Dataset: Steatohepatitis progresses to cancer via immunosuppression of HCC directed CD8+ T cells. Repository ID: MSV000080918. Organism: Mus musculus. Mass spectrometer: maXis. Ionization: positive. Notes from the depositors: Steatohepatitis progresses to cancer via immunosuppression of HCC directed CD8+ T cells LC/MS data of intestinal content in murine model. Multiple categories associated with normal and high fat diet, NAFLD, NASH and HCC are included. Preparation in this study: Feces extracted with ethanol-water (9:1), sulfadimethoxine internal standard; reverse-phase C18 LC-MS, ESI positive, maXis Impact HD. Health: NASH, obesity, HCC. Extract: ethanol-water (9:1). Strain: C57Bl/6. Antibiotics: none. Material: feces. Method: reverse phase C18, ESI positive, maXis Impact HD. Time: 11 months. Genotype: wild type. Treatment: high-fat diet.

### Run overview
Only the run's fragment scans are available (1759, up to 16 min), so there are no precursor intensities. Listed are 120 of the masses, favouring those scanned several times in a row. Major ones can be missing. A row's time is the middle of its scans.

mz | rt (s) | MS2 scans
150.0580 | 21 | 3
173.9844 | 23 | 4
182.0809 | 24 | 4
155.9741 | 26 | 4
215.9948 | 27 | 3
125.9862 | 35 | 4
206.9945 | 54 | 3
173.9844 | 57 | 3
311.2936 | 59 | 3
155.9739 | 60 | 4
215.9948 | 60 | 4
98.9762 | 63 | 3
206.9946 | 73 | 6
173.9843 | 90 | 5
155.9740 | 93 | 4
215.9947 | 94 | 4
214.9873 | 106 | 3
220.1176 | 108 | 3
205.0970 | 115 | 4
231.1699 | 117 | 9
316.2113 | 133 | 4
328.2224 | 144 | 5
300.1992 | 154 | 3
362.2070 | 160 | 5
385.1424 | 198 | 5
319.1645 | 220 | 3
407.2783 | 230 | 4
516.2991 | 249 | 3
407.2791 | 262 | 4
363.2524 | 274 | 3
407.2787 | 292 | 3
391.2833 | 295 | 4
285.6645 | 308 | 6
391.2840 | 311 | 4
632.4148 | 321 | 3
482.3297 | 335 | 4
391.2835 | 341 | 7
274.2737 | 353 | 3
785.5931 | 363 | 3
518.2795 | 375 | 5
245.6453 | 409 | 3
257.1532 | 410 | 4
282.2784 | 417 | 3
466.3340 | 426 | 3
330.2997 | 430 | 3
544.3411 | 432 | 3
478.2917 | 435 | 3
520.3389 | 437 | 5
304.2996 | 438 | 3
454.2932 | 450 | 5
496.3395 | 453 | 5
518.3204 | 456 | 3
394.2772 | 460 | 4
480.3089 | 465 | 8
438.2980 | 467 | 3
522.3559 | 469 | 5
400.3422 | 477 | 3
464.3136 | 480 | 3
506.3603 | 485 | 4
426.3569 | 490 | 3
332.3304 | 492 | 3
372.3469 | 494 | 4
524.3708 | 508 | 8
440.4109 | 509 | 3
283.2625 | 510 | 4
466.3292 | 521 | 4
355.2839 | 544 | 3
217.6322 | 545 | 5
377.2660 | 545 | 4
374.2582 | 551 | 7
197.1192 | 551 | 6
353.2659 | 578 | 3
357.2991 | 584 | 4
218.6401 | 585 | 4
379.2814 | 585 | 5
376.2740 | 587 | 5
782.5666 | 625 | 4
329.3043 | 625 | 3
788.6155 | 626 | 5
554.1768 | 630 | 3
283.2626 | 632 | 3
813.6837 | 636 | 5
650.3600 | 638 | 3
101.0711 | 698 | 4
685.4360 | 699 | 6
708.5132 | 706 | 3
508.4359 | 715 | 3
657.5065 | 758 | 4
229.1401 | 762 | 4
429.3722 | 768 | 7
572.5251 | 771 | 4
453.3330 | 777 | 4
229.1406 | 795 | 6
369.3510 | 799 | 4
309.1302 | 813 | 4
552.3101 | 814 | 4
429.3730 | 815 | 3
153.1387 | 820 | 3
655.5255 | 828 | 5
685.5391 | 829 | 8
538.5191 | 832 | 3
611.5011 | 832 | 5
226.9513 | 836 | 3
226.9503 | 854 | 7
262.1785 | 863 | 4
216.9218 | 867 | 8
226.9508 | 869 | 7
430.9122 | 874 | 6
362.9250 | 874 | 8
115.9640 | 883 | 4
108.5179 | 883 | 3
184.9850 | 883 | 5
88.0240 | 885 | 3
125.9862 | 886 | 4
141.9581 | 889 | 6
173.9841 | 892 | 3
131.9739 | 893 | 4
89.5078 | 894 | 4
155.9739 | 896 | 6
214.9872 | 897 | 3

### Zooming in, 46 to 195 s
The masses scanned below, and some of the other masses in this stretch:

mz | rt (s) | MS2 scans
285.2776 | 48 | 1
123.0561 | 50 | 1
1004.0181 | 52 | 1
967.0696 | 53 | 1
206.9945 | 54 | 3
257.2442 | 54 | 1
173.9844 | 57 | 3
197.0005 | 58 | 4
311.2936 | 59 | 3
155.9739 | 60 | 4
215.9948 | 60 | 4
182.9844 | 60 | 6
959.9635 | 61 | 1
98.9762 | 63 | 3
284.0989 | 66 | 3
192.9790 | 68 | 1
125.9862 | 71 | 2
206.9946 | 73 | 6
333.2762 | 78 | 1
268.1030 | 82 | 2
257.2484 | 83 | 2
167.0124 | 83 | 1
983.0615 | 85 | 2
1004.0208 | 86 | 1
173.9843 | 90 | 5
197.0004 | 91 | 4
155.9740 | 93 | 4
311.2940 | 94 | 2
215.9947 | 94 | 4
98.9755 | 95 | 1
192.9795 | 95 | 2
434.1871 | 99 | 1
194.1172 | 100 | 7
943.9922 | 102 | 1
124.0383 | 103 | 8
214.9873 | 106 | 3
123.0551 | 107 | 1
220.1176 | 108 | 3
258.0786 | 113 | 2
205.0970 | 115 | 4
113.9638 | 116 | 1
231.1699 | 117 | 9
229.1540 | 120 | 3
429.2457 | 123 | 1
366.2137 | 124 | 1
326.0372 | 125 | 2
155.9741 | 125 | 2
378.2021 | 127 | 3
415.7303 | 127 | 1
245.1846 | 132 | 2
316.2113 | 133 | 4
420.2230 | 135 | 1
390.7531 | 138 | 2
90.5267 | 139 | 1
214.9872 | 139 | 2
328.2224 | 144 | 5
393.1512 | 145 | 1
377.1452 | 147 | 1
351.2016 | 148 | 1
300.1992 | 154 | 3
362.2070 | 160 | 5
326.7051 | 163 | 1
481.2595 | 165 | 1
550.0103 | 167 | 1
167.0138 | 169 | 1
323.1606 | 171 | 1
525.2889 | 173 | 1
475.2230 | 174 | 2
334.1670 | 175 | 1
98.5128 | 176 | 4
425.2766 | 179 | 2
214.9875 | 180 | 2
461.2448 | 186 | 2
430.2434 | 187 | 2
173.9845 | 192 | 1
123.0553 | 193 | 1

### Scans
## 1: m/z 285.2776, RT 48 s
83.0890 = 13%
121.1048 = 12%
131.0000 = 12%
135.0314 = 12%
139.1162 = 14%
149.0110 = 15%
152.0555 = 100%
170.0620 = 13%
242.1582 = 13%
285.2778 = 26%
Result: Tentative composition C18H37O2+. This scan alone may not settle the call. Much of the strong signal is not assigned to this ion.

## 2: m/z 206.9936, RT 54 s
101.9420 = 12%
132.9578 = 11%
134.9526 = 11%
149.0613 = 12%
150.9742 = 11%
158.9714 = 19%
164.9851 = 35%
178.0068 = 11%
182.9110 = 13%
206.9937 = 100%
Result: Likely inorganic or metal-containing ion.

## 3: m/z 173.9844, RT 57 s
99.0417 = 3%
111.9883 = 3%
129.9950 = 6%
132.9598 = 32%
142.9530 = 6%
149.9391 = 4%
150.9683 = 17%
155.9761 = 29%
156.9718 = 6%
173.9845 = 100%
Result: Likely inorganic or metal-containing ion.

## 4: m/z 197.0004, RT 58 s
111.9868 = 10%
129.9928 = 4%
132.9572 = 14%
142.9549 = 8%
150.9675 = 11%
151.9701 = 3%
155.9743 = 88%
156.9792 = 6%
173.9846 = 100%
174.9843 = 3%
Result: Likely inorganic or metal-containing ion.

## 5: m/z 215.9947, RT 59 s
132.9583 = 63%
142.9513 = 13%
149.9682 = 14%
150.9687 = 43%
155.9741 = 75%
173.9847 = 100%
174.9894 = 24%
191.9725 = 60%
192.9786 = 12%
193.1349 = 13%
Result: Likely inorganic or metal-containing ion.

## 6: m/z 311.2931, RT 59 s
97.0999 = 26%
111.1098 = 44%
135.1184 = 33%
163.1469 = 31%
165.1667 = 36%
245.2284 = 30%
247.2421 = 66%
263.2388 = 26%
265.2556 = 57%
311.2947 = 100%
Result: Ion C20H39O2+, likely [M+H]+ of C20H38O2; structure open.

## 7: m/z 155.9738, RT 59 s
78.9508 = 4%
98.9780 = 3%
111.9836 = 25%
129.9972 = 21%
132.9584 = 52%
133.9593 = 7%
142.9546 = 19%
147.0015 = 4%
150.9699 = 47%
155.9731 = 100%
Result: Likely inorganic or metal-containing ion.

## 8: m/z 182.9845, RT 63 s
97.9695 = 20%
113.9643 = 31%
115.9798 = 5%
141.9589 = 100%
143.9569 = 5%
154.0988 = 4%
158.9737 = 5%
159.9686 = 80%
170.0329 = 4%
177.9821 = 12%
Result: Likely inorganic or metal-containing ion.

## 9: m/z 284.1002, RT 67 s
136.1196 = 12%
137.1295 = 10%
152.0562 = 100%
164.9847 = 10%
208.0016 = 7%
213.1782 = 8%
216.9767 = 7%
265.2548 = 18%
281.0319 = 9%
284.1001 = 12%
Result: Ion C10H14N5O5+, likely [M+H]+ of C10H13N5O5; structure open. This scan alone may not settle the call.
Peak assignments:
152.0562 = C5H6N5O+
284.1001 = C10H14N5O5+ precursor
Ranked candidates for C10H13N5O5 [M+H]+:
Guanosine, Nc1nc2c(ncn2C2OC(CO)C(O)C2O)c(=O)[nH]1 0.23
Crotonoside, Nc1nc(O)nc2c1ncn2C1OC(CO)C(O)C1O 0.04
something else 0.73

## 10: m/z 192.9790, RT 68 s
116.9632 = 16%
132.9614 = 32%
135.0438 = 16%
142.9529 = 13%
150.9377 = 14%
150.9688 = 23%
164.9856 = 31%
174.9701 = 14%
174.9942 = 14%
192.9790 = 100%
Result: Likely inorganic or metal-containing ion.

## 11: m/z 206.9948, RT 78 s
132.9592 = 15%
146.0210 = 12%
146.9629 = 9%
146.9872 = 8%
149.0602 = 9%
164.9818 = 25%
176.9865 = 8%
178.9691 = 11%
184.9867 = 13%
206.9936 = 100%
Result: Likely inorganic or metal-containing ion.

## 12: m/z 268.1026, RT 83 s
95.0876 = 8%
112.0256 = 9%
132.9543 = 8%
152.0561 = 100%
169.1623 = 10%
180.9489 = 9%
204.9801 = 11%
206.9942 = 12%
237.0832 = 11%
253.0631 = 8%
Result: [M+H]+ of C10H13N5O4; best candidate, uncertain: 2'-Deoxyguanosine, N=c1nc(O)c2ncn(C3CC(O)C(CO)O3)c2[nH]1. Class: Purine nucleosides. This scan alone may not settle the call.
Peak assignments:
152.0561 = C5H6N5O+
Ranked candidates for C10H13N5O4 [M+H]+:
2'-Deoxyguanosine, N=c1nc(O)c2ncn(C3CC(O)C(CO)O3)c2[nH]1 0.52
Nc1nc(=O)c2ncn(C3OC(CO)CC3O)c2[nH]1 0.03
something else 0.45

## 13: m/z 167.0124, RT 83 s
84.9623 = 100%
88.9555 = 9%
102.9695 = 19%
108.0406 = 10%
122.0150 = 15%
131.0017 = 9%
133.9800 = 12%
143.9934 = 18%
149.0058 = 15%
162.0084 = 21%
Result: Likely inorganic or metal-containing ion.

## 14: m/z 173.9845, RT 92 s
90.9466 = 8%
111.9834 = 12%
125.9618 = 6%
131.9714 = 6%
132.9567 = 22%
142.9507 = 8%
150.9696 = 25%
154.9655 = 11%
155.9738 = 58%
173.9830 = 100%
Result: Likely inorganic or metal-containing ion.

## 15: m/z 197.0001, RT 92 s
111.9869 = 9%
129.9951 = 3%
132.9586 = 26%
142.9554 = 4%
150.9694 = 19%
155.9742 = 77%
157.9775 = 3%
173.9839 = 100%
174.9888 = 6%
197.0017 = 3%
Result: Likely inorganic or metal-containing ion.

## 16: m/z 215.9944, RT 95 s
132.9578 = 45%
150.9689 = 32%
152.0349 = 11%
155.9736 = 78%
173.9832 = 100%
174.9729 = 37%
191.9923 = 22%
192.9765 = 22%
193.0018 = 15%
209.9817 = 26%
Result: Likely inorganic or metal-containing ion.

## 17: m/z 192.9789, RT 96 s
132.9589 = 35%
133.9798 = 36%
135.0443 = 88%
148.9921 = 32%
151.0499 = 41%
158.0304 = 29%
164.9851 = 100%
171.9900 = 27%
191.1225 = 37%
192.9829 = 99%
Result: Likely inorganic or metal-containing ion.

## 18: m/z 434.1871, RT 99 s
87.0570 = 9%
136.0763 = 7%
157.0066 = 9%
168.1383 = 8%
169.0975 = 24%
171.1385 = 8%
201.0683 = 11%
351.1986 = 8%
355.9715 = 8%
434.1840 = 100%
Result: Fragments with one fitting formula: 171.1385 C10H19O2+, 168.1383 C10H18NO+, 136.0763 C8H10NO+. Commonly read as 136.0763 (tyrosine immonium), though other structures fit.

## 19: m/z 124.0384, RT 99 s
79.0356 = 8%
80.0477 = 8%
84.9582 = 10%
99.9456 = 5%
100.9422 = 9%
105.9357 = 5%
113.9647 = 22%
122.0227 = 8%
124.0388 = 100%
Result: Ion formula C6H6NO2+; adduct and structure open. This scan alone may not settle the call.

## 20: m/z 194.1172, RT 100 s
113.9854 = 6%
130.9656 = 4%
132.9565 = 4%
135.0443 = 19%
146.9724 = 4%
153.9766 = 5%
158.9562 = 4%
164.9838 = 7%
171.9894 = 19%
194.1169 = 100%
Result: Ion formula C11H16NO2+; adduct and structure open.

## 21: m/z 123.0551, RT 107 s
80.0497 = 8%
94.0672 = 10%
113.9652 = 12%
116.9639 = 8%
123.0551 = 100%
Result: Ion formula C6H7N2O+; adduct and structure open.

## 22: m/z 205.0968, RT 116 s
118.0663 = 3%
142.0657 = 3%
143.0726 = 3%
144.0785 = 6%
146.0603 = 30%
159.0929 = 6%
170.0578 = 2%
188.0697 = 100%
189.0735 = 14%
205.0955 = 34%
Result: Tryptophan, C11H12N2O2, [M+H]+, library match (level 2). SMILES c1ccc2[nH]cc(CC(N)C(=O)O)c2c1 Could also be O=C(O)CNCc1c[nH]c2ccccc12. Class: Organoheterocyclic compounds > Indoles and derivatives.
Peak assignments:
146.0603 = C9H8NO+ (loss of C2H5NO)
188.0697 = C11H10NO2+ (loss of NH3)
205.0955 = C11H13N2O2+ precursor

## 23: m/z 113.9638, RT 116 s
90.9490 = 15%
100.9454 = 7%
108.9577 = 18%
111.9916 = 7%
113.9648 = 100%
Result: Likely inorganic or metal-containing ion.

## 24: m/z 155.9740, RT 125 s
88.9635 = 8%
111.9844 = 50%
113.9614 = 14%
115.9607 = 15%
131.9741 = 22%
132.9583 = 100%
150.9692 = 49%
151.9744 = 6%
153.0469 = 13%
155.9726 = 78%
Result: Likely inorganic or metal-containing ion.

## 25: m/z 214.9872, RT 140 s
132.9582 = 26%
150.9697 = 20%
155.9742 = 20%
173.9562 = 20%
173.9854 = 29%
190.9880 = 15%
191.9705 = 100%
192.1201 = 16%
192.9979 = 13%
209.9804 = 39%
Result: Likely inorganic or metal-containing ion.

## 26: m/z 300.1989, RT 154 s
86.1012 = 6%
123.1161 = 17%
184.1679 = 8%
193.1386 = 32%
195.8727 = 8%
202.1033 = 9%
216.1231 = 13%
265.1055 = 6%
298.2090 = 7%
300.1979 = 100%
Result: Fragments with one fitting formula: 123.1161 C9H15+.

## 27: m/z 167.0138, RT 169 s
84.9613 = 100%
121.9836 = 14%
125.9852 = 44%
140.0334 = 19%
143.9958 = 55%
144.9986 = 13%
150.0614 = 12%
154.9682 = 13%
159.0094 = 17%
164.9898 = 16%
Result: Reads as manganese adduct ion (MnC6H10NO+).

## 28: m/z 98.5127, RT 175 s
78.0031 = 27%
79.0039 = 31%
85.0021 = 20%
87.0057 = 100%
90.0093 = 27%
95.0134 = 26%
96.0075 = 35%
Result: No annotation.

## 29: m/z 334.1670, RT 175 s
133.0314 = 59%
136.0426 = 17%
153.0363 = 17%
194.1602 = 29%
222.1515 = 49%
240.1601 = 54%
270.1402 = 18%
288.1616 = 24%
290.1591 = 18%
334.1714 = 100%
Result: Precursor loses CH2O2 to 288.1616. Formula candidates: C15H28NO5S+, score 0.15.

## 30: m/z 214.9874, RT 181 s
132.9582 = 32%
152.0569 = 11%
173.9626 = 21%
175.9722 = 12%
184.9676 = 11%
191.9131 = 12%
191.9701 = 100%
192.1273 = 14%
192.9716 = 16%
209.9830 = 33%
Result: Likely inorganic or metal-containing ion.

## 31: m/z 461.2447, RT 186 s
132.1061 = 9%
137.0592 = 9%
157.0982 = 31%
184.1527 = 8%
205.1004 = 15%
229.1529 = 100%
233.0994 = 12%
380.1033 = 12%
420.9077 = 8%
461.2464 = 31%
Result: Tentative composition C20H37N4O6S+. This scan alone may not settle the call.

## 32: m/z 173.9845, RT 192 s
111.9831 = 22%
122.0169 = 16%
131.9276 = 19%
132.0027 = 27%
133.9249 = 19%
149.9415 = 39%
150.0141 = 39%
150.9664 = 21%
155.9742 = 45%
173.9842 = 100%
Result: Precursor loses H2O to 155.9742.

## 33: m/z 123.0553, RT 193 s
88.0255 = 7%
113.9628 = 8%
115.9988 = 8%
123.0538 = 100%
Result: Tentative composition C6H7N2O+.

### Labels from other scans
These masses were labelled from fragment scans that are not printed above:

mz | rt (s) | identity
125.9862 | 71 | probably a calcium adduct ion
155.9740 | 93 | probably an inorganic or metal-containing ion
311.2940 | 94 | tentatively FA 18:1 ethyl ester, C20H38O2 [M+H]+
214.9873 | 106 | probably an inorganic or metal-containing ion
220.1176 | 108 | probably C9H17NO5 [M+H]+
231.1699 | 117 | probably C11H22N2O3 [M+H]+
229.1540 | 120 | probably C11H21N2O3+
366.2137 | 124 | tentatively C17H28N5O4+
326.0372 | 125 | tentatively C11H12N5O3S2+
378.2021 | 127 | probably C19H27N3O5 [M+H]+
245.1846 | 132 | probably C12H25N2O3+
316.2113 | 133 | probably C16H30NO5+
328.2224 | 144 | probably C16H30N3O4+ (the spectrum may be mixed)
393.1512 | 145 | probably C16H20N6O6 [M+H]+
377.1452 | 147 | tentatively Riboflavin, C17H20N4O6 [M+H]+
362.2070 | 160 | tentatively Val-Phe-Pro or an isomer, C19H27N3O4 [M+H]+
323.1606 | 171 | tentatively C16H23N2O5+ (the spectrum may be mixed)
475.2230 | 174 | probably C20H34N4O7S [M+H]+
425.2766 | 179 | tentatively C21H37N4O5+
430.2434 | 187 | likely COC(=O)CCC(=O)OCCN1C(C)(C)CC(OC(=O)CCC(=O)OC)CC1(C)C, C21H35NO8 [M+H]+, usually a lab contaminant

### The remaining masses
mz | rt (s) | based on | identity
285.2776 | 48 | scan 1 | tentatively C18H37O2+ (the spectrum may be mixed)
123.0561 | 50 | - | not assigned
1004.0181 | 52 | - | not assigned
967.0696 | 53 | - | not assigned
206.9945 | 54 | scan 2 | probably an inorganic or metal-containing ion
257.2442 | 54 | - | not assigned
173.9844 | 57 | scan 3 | probably an inorganic or metal-containing ion
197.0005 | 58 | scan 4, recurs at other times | probably an inorganic or metal-containing ion (perhaps background, or a peak's tail)
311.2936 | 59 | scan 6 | probably C20H38O2 [M+H]+
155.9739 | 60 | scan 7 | probably an inorganic or metal-containing ion
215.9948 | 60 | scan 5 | probably an inorganic or metal-containing ion
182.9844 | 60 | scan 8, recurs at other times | probably an inorganic or metal-containing ion (perhaps background, or a peak's tail)
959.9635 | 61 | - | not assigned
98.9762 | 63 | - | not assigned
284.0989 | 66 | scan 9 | probably C10H13N5O5 [M+H]+
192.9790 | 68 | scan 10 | probably an inorganic or metal-containing ion
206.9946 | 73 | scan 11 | probably an inorganic or metal-containing ion
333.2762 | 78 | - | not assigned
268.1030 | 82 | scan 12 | tentatively 2'-Deoxyguanosine, C10H13N5O4 [M+H]+
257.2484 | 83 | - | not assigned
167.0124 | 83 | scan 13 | probably an inorganic or metal-containing ion
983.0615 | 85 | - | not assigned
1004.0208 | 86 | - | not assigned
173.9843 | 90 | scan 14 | probably an inorganic or metal-containing ion
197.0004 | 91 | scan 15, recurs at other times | probably an inorganic or metal-containing ion (perhaps background, or a peak's tail)
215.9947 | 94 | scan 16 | probably an inorganic or metal-containing ion
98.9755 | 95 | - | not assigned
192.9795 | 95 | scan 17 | probably an inorganic or metal-containing ion
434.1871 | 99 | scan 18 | not assigned
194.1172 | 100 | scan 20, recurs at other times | probably C11H16NO2+ (perhaps background, or a peak's tail)
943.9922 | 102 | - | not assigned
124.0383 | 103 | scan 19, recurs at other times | probably C6H6NO2+ (perhaps background, or a peak's tail)
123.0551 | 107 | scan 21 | probably C6H7N2O+
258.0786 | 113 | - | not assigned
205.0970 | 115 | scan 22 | putatively Tryptophan or an isomer, C11H12N2O2 [M+H]+
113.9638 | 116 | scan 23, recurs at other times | probably an inorganic or metal-containing ion (perhaps background, or a peak's tail)
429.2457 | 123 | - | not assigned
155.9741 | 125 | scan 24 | probably an inorganic or metal-containing ion
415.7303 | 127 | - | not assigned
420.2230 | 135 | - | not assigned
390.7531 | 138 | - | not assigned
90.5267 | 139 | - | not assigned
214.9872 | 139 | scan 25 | probably an inorganic or metal-containing ion
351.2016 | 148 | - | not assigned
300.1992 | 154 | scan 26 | not assigned
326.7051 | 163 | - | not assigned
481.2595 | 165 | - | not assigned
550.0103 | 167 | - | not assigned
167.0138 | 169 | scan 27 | probably a manganese adduct ion
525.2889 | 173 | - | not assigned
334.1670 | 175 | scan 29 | not assigned
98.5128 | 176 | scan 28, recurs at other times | not assigned (perhaps background, or a peak's tail)
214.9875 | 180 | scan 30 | probably an inorganic or metal-containing ion
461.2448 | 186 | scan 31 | tentatively C20H37N4O6S+
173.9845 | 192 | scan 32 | not assigned
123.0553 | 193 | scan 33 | tentatively C6H7N2O+